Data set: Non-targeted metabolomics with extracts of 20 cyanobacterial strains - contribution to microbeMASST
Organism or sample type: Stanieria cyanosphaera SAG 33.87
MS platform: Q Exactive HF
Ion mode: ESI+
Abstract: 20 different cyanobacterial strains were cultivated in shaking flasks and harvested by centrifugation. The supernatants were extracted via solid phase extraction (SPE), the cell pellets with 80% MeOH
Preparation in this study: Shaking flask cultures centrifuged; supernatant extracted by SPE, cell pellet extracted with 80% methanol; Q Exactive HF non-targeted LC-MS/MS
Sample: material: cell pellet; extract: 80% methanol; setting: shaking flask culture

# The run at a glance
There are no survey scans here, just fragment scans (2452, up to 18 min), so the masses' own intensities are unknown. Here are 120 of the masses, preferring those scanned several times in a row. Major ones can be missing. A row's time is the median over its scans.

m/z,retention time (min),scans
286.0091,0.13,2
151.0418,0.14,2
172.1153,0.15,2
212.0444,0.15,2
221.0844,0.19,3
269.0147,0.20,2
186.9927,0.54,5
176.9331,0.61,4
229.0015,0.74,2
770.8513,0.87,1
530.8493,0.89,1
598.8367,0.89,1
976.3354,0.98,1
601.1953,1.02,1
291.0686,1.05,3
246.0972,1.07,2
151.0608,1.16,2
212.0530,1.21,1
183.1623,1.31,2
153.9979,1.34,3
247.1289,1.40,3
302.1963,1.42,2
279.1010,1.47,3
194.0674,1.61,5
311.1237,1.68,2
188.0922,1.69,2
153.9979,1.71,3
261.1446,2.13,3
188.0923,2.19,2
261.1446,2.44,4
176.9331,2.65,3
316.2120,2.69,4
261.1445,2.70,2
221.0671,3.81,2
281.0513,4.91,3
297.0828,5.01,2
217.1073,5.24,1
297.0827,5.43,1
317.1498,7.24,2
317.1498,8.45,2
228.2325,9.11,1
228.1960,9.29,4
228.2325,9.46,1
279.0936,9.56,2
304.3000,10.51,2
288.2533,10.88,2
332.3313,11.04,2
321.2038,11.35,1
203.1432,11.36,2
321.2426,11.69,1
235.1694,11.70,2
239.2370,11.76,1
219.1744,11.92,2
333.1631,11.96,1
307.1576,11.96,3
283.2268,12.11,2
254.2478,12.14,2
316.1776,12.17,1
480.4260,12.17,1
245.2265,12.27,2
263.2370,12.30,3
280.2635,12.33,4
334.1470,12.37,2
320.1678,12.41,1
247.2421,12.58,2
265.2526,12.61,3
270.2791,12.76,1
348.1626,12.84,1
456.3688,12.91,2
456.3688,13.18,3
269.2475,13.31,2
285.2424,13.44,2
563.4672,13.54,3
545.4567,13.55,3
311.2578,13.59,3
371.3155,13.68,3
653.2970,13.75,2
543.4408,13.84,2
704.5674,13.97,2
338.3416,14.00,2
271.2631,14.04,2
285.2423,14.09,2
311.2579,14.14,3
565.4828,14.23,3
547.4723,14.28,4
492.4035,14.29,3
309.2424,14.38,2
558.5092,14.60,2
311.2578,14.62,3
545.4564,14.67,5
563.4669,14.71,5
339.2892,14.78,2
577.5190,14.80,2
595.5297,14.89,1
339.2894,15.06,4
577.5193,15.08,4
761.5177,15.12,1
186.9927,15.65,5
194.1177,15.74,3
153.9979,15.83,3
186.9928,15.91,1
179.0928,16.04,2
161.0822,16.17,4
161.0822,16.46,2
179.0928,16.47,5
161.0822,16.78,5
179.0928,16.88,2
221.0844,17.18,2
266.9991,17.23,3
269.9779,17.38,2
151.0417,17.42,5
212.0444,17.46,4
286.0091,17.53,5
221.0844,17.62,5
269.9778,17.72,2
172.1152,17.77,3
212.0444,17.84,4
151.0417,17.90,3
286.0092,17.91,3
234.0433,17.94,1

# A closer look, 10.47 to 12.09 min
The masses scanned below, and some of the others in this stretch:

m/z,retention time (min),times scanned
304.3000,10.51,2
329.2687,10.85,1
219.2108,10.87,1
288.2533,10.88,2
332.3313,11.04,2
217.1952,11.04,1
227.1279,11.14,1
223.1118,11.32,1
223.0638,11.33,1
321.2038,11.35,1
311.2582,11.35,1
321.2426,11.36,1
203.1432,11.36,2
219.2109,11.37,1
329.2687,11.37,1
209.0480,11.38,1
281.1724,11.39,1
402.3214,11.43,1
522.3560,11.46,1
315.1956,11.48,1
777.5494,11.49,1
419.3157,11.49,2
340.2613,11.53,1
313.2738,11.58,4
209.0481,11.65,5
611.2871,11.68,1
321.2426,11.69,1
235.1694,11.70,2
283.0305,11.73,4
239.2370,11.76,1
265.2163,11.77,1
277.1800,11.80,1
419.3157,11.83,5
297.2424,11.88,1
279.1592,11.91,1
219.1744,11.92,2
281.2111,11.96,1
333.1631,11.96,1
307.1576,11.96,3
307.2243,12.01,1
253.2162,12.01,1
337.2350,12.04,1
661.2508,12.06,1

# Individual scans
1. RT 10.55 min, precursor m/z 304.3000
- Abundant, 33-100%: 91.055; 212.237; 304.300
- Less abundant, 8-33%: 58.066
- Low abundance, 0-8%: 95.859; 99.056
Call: [M]+ of C21H38N: Benzododecinium, CCCCCCCCCCCC[N+](C)(C)Cc1ccccc1, or an isomer much like it. Estimated probability 0.97.
Peak assignments:
m/z 58.066 C3H8N+
m/z 91.055 C7H7+
m/z 212.237 C14H30N+ (loss of C7H8)
m/z 304.300 precursor

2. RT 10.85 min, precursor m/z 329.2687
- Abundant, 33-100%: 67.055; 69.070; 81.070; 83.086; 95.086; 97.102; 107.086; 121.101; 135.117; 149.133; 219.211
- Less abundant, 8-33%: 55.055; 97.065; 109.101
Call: Likely formula C19H36O4 ([M+H]+, ion C19H37O4+). Estimated probability 0.96.
Peak assignments:
m/z 55.055 C4H7+
m/z 67.055 C5H7+
m/z 69.070 C5H9+
m/z 81.070 C6H9+
m/z 83.086 C6H11+
m/z 95.086 C7H11+
m/z 97.065 C6H9O+
m/z 97.102 C7H13+
m/z 107.086 C8H11+
m/z 109.101 C8H13+
m/z 121.101 C9H13+
m/z 135.117 C10H15+
m/z 149.133 C11H17+
m/z 219.211 C16H27+

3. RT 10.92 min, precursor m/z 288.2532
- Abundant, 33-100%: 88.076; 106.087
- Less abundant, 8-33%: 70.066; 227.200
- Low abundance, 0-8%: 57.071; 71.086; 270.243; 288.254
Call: Putatively Lauryl diethanolamide (C16H33NO3, [M+H]+): CCCCCCCCCCCC(=O)N(CCO)CCO Branching and double-bond position are not determined by this spectrum.
Peak assignments:
m/z 57.071 C4H9+
m/z 70.066 C4H8N+
m/z 71.086 C5H11+
m/z 88.076 C4H10NO+
m/z 106.087 C4H12NO2+ (loss of C12H22O)
m/z 227.200 C14H27O2+ (loss of C2H7NO)
m/z 270.243 C16H32NO2+ (loss of H2O)
m/z 288.254 precursor

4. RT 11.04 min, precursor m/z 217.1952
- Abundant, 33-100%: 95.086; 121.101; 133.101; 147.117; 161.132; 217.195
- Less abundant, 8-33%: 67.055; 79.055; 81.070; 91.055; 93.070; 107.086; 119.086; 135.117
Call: The ion is C16H25+. Estimated probability 1.00.
Peak assignments:
m/z 67.055 C5H7+ (loss of C11H18)
m/z 79.055 C6H7+ (loss of C10H18)
m/z 81.070 C6H9+ (loss of C10H16)
m/z 91.055 C7H7+ (loss of C9H18)
m/z 93.070 C7H9+ (loss of C9H16)
m/z 95.086 C7H11+ (loss of C9H14)
m/z 107.086 C8H11+ (loss of C8H14)
m/z 119.086 C9H11+ (loss of C7H14)
m/z 121.101 C9H13+ (loss of C7H12)
m/z 133.101 C10H13+ (loss of C6H12)
m/z 135.117 C10H15+ (loss of C6H10)
m/z 147.117 C11H15+ (loss of C5H10)
m/z 161.132 C12H17+ (loss of C4H8)
m/z 217.195 precursor

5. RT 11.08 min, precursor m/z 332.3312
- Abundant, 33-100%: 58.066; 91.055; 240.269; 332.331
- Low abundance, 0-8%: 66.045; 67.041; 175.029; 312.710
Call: The ion is C23H42N+. Estimated probability 1.00.
Peak assignments:
m/z 58.066 C3H8N+
m/z 91.055 C7H7+
m/z 240.269 C16H34N+ (loss of C7H8)
m/z 332.331 precursor

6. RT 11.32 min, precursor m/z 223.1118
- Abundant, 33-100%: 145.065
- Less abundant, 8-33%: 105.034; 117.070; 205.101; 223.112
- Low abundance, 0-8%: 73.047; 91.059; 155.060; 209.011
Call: Likely formula C16H14O ([M+H]+, ion C16H15O+). Estimated probability 0.95.
Peak assignments:
m/z 105.034 C7H5O+ (loss of C9H10)
m/z 117.070 C9H9+ (loss of C7H6O)
m/z 145.065 C10H9O+ (loss of C6H6)
m/z 205.101 C16H13+ (loss of H2O)
m/z 223.112 precursor
Chance of each structure for C16H14O [M+H]+:
4-phenyl-3,4-dihydro-2H-naphthalen-1-one, O=C1CCC(c2ccccc2)c2ccccc21 (0.09)
Dypnone, CC(=CC(=O)c1ccccc1)c1ccccc1 (0.07)
something else (0.84)

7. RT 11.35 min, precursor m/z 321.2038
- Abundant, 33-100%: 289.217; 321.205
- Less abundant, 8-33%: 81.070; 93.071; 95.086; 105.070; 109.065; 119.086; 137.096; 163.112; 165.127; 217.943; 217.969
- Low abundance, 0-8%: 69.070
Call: The ion is C17H30NaO4+. Another ion of the same compound would help confirm this. Estimated probability 0.96.
Peak assignments:
m/z 69.070 C5H9+
m/z 81.070 C6H9+
m/z 93.071 C7H9+
m/z 95.086 C7H11+
m/z 105.070 C8H9+
m/z 109.065 C7H9O+
m/z 119.086 C9H11+
m/z 137.096 C9H13O+ (loss of C8H17NaO3)
m/z 163.112 C11H15O+
m/z 165.127 C11H17O+ (loss of C6H13NaO3)
m/z 321.205 precursor

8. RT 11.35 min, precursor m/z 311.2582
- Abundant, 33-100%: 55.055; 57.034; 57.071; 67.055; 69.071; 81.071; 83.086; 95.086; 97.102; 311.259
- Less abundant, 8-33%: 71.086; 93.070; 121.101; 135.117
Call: Likely formula C19H36O4 ([M+H-H2O]+, ion C19H35O3+). Estimated probability 0.89. Likely class: Glycerolipids.
Peak assignments:
m/z 55.055 C4H7+
m/z 57.034 C3H5O+
m/z 57.071 C4H9+
m/z 67.055 C5H7+
m/z 69.071 C5H9+
m/z 71.086 C5H11+
m/z 81.071 C6H9+
m/z 83.086 C6H11+
m/z 93.070 C7H9+
m/z 95.086 C7H11+
m/z 97.102 C7H13+
m/z 121.101 C9H13+ (loss of C10H22O3)
m/z 135.117 C10H15+ (loss of C9H20O3)
m/z 311.259 precursor

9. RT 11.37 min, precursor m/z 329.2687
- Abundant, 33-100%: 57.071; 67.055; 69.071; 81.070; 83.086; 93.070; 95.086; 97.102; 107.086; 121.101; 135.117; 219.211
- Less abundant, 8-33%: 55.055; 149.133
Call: Comes out with scan 8, and the two masses fit one molecule, C19H36O4, as [M+H-H2O]+ there and [M+H]+ here. Lipid MG 16:1 (C19H36O4, [M+H]+); chains and positions are not fixed. Estimated probability 0.98.
Peak assignments:
m/z 55.055 C4H7+
m/z 57.071 C4H9+
m/z 67.055 C5H7+
m/z 69.071 C5H9+
m/z 81.070 C6H9+
m/z 83.086 C6H11+
m/z 93.070 C7H9+
m/z 95.086 C7H11+
m/z 97.102 C7H13+
m/z 107.086 C8H11+
m/z 121.101 C9H13+
m/z 135.117 C10H15+
m/z 149.133 C11H17+
m/z 219.211 C16H27+

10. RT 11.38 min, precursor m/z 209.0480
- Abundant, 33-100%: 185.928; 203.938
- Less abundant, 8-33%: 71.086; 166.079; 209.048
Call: Reads as inorganic or metal-containing ion. A better scan would help confirm this. Estimated probability 0.78.

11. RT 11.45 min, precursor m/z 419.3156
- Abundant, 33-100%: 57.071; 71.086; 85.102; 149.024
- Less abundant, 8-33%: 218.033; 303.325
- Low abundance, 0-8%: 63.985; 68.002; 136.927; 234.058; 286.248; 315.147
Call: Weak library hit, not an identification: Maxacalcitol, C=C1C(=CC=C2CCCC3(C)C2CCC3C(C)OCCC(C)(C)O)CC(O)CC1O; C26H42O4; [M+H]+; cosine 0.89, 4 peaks. Formula candidates: C26H43O4+ 0.90. If right, neutral C26H42O4, [M+H]+. If C26H43O4+: fragment formulas: 149.024 C8H5O3+, 85.102 C6H13+, 71.086 C5H11+, 57.071 C4H9+.

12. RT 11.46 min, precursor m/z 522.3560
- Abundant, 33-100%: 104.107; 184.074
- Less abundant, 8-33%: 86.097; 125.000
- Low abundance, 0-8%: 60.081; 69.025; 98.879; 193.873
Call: Level 3: LPC 18:1 | C26H52NO7P | [M+H]+.
Peak assignments:
m/z 60.081 C3H10N+
m/z 86.097 C5H12N+
m/z 104.107 C5H14NO+
m/z 125.000 C2H6O4P+
m/z 184.074 C5H15NO4P+

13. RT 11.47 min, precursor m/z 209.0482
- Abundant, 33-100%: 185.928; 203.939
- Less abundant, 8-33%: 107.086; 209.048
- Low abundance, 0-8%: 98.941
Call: Reads as inorganic or metal-containing ion. Estimated probability 0.80.

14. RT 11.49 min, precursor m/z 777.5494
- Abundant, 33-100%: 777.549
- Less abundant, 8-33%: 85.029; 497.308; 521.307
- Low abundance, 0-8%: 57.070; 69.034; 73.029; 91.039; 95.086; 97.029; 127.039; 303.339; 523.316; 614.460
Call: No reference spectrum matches. No formula scored well. Low-mass fragments fit 97.029 C5H5O2+, 91.039 C3H7O3+, 85.029 C4H5O2+, 73.029 C3H5O2+, 69.034 C4H5O+, 57.070 C4H9+.

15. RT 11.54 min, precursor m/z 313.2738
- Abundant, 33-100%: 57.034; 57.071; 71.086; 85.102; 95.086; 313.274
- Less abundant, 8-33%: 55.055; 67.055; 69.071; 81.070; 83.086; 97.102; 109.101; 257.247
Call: Likely the lipid MG 16:0 (C19H38O4, [M+H-H2O]+). Estimated probability 0.84.
Peak assignments:
m/z 55.055 C4H7+
m/z 57.034 C3H5O+
m/z 57.071 C4H9+
m/z 67.055 C5H7+
m/z 69.071 C5H9+
m/z 71.086 C5H11+
m/z 81.070 C6H9+
m/z 83.086 C6H11+
m/z 85.102 C6H13+
m/z 95.086 C7H11+
m/z 97.102 C7H13+
m/z 109.101 C8H13+
m/z 313.274 precursor

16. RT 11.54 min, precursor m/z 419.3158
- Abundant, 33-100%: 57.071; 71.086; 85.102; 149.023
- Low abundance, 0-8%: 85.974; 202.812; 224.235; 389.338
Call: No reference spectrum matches. No formula scored well. Low-mass fragments fit 149.023 C8H5O3+, 85.102 C6H13+, 71.086 C5H11+. Commonly read as 149.023 (phthalate), though other structures fit.

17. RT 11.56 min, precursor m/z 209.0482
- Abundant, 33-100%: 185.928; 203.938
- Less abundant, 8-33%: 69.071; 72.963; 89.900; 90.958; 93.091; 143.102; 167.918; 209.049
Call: Reads as inorganic or metal-containing ion. A better scan would help confirm this. Estimated probability 0.78.

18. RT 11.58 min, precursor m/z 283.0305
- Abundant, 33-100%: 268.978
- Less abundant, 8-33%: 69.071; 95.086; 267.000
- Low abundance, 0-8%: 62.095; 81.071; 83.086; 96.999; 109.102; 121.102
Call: Reads as inorganic or metal-containing ion. A better scan would help confirm this. Estimated probability 0.78.

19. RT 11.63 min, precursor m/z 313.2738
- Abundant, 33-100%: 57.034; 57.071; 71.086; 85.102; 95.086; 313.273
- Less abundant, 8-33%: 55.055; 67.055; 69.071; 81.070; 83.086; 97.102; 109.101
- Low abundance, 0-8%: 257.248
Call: Likely the lipid MG 16:0 (C19H38O4, [M+H-H2O]+). Estimated probability 0.84.
Peak assignments:
m/z 55.055 C4H7+
m/z 57.034 C3H5O+
m/z 57.071 C4H9+
m/z 67.055 C5H7+
m/z 69.071 C5H9+
m/z 71.086 C5H11+
m/z 81.070 C6H9+
m/z 83.086 C6H11+
m/z 85.102 C6H13+
m/z 95.086 C7H11+
m/z 97.102 C7H13+
m/z 109.101 C8H13+
m/z 257.248 C16H33O2+ (loss of C3H4O)
m/z 313.273 precursor

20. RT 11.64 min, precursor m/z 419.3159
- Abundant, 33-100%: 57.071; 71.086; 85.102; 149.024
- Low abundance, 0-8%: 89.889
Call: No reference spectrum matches. Formula candidates: C26H43O4+ 0.81. If right, neutral C26H42O4, [M+H]+. If C26H43O4+: fragments: 149.024 C8H5O3+, 85.102 C6H13+, 71.086 C5H11+, 57.071 C4H9+.

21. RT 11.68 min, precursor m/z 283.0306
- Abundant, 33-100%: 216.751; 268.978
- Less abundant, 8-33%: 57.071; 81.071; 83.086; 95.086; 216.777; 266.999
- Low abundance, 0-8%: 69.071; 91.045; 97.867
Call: Reads as inorganic or metal-containing ion. A better scan would help confirm this. Estimated probability 0.78.

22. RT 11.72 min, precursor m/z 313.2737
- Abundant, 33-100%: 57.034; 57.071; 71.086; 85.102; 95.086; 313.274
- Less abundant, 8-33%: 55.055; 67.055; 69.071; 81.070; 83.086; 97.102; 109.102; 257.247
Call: Likely the lipid MG 16:0 (C19H38O4, [M+H-H2O]+). Estimated probability 0.84.
Peak assignments:
m/z 55.055 C4H7+
m/z 57.034 C3H5O+
m/z 57.071 C4H9+
m/z 67.055 C5H7+
m/z 69.071 C5H9+
m/z 71.086 C5H11+
m/z 81.070 C6H9+
m/z 83.086 C6H11+
m/z 85.102 C6H13+
m/z 95.086 C7H11+
m/z 97.102 C7H13+
m/z 109.102 C8H13+
m/z 257.247 C16H33O2+ (loss of C3H4O)
m/z 313.274 precursor

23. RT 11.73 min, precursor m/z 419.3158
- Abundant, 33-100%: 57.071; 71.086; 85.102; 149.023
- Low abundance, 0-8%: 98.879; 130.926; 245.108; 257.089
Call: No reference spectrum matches. Formula candidates: C26H43O4+ 0.82. If right, neutral C26H42O4, [M+H]+. If C26H43O4+: peaks explained: 149.023 C8H5O3+, 85.102 C6H13+, 71.086 C5H11+, 57.071 C4H9+.

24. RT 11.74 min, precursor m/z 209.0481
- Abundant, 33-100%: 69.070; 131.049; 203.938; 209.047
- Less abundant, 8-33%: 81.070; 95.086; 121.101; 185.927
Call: Reads as inorganic or metal-containing ion. A better scan would help confirm this. Estimated probability 0.78.

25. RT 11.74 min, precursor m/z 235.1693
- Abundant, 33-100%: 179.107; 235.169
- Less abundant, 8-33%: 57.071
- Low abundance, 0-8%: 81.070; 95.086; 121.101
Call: [M+H]+ of C15H22O2; a weak lead is 3,5-Ditert-butyl-4-hydroxybenzaldehyde, CC(C)(C)c1cc(C=O)cc(C(C)(C)C)c1O or something close to it. Estimated probability 0.57.
Peak assignments:
m/z 57.071 C4H9+ (loss of C11H14O2)
m/z 81.070 C6H9+ (loss of C9H14O2)
m/z 95.086 C7H11+ (loss of C8H12O2)
m/z 121.101 C9H13+ (loss of C6H10O2)
m/z 179.107 C11H15O2+ (loss of C4H8)
m/z 235.169 precursor
Chance of each structure for C15H22O2 [M+H]+:
3,5-Ditert-butyl-4-hydroxybenzaldehyde, CC(C)(C)c1cc(C=O)cc(C(C)(C)C)c1O (0.43)
3,5-Di-tert-butylsalicylaldehyde, CC(C)(C)c1cc(C=O)c(O)c(C(C)(C)C)c1 (0.06)
something else (0.51)

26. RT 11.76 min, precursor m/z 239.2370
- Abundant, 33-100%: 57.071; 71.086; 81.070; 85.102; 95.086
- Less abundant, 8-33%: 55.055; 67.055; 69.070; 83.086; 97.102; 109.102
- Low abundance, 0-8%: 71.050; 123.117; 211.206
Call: The ion is C16H31O+. Estimated probability 1.00.
Peak assignments:
m/z 55.055 C4H7+ (loss of C12H24O)
m/z 57.071 C4H9+ (loss of C12H22O)
m/z 67.055 C5H7+ (loss of C11H24O)
m/z 69.070 C5H9+ (loss of C11H22O)
m/z 71.050 C4H7O+ (loss of C12H24)
m/z 71.086 C5H11+ (loss of C11H20O)
m/z 81.070 C6H9+ (loss of C10H22O)
m/z 83.086 C6H11+ (loss of C10H20O)
m/z 85.102 C6H13+ (loss of C10H18O)
m/z 95.086 C7H11+ (loss of C9H20O)
m/z 97.102 C7H13+ (loss of C9H18O)
m/z 109.102 C8H13+ (loss of C8H18O)
m/z 123.117 C9H15+ (loss of C7H16O)
m/z 211.206 C14H27O+ (loss of C2H4)

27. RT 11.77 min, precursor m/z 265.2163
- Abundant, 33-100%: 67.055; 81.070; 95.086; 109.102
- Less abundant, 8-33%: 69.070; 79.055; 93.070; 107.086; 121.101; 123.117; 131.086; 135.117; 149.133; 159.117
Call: The ion is C17H29O2+. Estimated probability 1.00. Likely class: Fatty Acyls.
Peak assignments:
m/z 67.055 C5H7+ (loss of C12H22O2)
m/z 69.070 C5H9+ (loss of C12H20O2)
m/z 79.055 C6H7+ (loss of C11H22O2)
m/z 81.070 C6H9+ (loss of C11H20O2)
m/z 93.070 C7H9+ (loss of C10H20O2)
m/z 95.086 C7H11+ (loss of C10H18O2)
m/z 107.086 C8H11+ (loss of C9H18O2)
m/z 109.102 C8H13+ (loss of C9H16O2)
m/z 121.101 C9H13+ (loss of C8H16O2)
m/z 123.117 C9H15+ (loss of C8H14O2)
m/z 131.086 C10H11+
m/z 135.117 C10H15+ (loss of C7H14O2)
m/z 149.133 C11H17+ (loss of C6H12O2)

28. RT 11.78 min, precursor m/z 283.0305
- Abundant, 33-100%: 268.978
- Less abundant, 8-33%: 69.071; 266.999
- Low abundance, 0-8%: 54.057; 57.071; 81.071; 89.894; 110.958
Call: Reads as inorganic or metal-containing ion. A better scan would help confirm this. Estimated probability 0.78.

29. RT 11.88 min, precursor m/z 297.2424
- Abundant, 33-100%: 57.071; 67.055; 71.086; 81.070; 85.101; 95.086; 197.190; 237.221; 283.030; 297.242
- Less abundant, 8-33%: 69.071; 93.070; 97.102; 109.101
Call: The ion is C18H33O3+. Estimated probability 1.00.
Peak assignments:
m/z 57.071 C4H9+
m/z 67.055 C5H7+
m/z 69.071 C5H9+
m/z 71.086 C5H11+
m/z 81.070 C6H9+
m/z 85.101 C6H13+
m/z 93.070 C7H9+
m/z 95.086 C7H11+
m/z 97.102 C7H13+
m/z 109.101 C8H13+ (loss of C10H20O3)
m/z 197.190 C13H25O+ (loss of C5H8O2)
m/z 237.221 C16H29O+ (loss of C2H4O2)
m/z 297.242 precursor

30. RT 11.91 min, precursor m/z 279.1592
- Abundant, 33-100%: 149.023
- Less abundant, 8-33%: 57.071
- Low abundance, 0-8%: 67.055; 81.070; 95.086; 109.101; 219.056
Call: [M+H]+ of C16H22O4. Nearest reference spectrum Dibutyl phthalate, CCCCOC(=O)c1ccccc1C(=O)OCCCC; the fit is partial, so an isomer is as likely. Compound class: Benzenoids > Benzene and substituted derivatives.
Peak assignments:
m/z 57.071 C4H9+
m/z 67.055 C5H7+
m/z 81.070 C6H9+ (loss of C10H14O4)
m/z 95.086 C7H11+ (loss of C9H12O4)
m/z 109.101 C8H13+ (loss of C8H10O4)
m/z 149.023 C8H5O3+ (loss of C8H18O)

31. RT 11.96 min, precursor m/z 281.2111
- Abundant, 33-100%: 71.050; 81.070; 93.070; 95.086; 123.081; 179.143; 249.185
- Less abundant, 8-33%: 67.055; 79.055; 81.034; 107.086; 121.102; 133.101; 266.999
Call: The ion is C17H29O3+. Estimated probability 1.00.
Peak assignments:
m/z 67.055 C5H7+
m/z 71.050 C4H7O+
m/z 79.055 C6H7+
m/z 81.034 C5H5O+
m/z 81.070 C6H9+
m/z 93.070 C7H9+ (loss of C10H20O3)
m/z 95.086 C7H11+ (loss of C10H18O3)
m/z 107.086 C8H11+ (loss of C9H18O3)
m/z 121.102 C9H13+ (loss of C8H16O3)
m/z 123.081 C8H11O+ (loss of C9H18O2)
m/z 133.101 C10H13+ (loss of C7H16O3)
m/z 179.143 C12H19O+ (loss of C5H10O2)
m/z 249.185 C16H25O2+ (loss of CH4O)

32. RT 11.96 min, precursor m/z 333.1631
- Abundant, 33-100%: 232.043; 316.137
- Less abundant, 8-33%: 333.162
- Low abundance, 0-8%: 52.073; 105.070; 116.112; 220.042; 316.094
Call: The ion is C18H25N2O2S+. Estimated probability 0.96.
Peak assignments:
m/z 105.070 C8H9+
m/z 232.043 C12H10NO2S+ (loss of C6H15N)
m/z 316.137 C18H22NO2S+ (loss of NH3)
m/z 333.162 precursor

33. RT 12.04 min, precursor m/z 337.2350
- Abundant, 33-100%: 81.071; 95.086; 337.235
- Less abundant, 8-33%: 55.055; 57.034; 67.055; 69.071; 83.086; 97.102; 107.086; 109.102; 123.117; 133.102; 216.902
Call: Ion formula probably C18H34NaO4+. Estimated probability 0.53.
Peak assignments:
m/z 55.055 C4H7+
m/z 57.034 C3H5O+
m/z 67.055 C5H7+
m/z 69.071 C5H9+
m/z 81.071 C6H9+
m/z 83.086 C6H11+
m/z 95.086 C7H11+
m/z 97.102 C7H13+
m/z 107.086 C8H11+
m/z 109.102 C8H13+
m/z 123.117 C9H15+
m/z 133.102 C10H13+
m/z 337.235 precursor

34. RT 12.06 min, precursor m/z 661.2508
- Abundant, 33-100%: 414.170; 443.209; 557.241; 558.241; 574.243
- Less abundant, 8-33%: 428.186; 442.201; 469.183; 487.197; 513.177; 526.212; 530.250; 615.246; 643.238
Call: Ion formula probably C34H37N4O10+. Estimated probability 0.61.
Peak assignments:
m/z 414.170 C26H24NO4+
m/z 469.183 C21H29N2O10+ (loss of C13H8N2)
m/z 487.197 C26H31O9+ (loss of C8H6N4O)
m/z 526.212 C31H30N2O6+•
m/z 615.246 C33H35N4O8+ (loss of CH2O2)
Chance of each structure for C34H36N4O10 [M+H]+:
Cc1c2[nH]c(c1CCC(=O)O)C=c1[nH]c(c(C)c1CCC(=O)O)=CC1=C(O)C(C)(CC(=O)O)C(=CC3=NC(=C2)C(C)(CC(=O)O)C3=O)N1 (0.49)
something else (0.51)

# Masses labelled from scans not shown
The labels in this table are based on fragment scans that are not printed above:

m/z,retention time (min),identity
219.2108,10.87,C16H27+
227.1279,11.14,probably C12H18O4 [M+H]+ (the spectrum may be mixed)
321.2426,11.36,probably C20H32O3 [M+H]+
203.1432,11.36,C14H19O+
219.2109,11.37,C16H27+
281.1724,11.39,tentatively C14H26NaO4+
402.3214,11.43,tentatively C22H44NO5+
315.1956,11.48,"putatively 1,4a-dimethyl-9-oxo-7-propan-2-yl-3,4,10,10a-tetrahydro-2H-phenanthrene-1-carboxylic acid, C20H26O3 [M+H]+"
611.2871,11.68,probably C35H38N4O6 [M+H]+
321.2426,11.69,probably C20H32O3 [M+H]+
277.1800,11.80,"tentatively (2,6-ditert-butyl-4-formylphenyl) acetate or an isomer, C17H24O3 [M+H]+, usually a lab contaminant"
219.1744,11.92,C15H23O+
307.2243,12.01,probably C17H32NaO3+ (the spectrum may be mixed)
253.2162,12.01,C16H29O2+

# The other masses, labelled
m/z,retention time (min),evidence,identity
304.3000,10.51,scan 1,"Benzododecinium or an isomer, C21H38N [M]+, usually a lab contaminant"
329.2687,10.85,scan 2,probably C19H36O4 [M+H]+
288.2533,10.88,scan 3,"putatively Lauryl diethanolamide or an isomer, C16H33NO3 [M+H]+, usually a lab contaminant"
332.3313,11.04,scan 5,C23H42N+
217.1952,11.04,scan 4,C16H25+
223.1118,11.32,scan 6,probably C16H14O [M+H]+
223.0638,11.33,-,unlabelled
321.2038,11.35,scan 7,probably C17H30NaO4+
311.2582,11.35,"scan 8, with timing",probably [M+H-H2O]+ of the molecule that gives 329.2687 (MG 16:1)
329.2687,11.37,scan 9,"MG 16:1, C19H36O4 [M+H]+"
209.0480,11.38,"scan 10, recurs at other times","probably an inorganic or metal-containing ion (perhaps background, or a peak's tail)"
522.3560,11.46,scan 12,"LPC 18:1, C26H52NO7P [M+H]+"
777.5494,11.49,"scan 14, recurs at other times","unlabelled (perhaps background, or a peak's tail)"
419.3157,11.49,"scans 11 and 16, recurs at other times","unlabelled (perhaps background, or a peak's tail)"
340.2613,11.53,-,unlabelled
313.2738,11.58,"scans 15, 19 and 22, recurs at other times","likely MG 16:0, C19H38O4 [M+H-H2O]+ (perhaps background, or a peak's tail)"
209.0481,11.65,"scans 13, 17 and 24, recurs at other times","probably an inorganic or metal-containing ion (perhaps background, or a peak's tail)"
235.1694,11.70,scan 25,"tentatively 3,5-Ditert-butyl-4-hydroxybenzaldehyde or an isomer, C15H22O2 [M+H]+, usually a lab contaminant"
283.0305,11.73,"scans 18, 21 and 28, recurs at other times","probably an inorganic or metal-containing ion (perhaps background, or a peak's tail)"
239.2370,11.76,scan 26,C16H31O+
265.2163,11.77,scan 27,C17H29O2+
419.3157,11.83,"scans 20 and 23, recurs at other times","unlabelled (perhaps background, or a peak's tail)"
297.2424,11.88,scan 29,C18H33O3+
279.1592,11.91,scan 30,"tentatively Dibutyl phthalate or an isomer, C16H22O4 [M+H]+, usually a lab contaminant"
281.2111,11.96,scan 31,C17H29O3+
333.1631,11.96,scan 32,C18H25N2O2S+
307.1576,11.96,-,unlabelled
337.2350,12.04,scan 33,tentatively C18H34NaO4+
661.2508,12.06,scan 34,tentatively C34H37N4O10+

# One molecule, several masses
- At 11.37 min, 2 masses probably come from one molecule, MG 16:1 (C19H36O4): 329.2687 [M+H]+ and 311.2582 [M+H-H2O]+.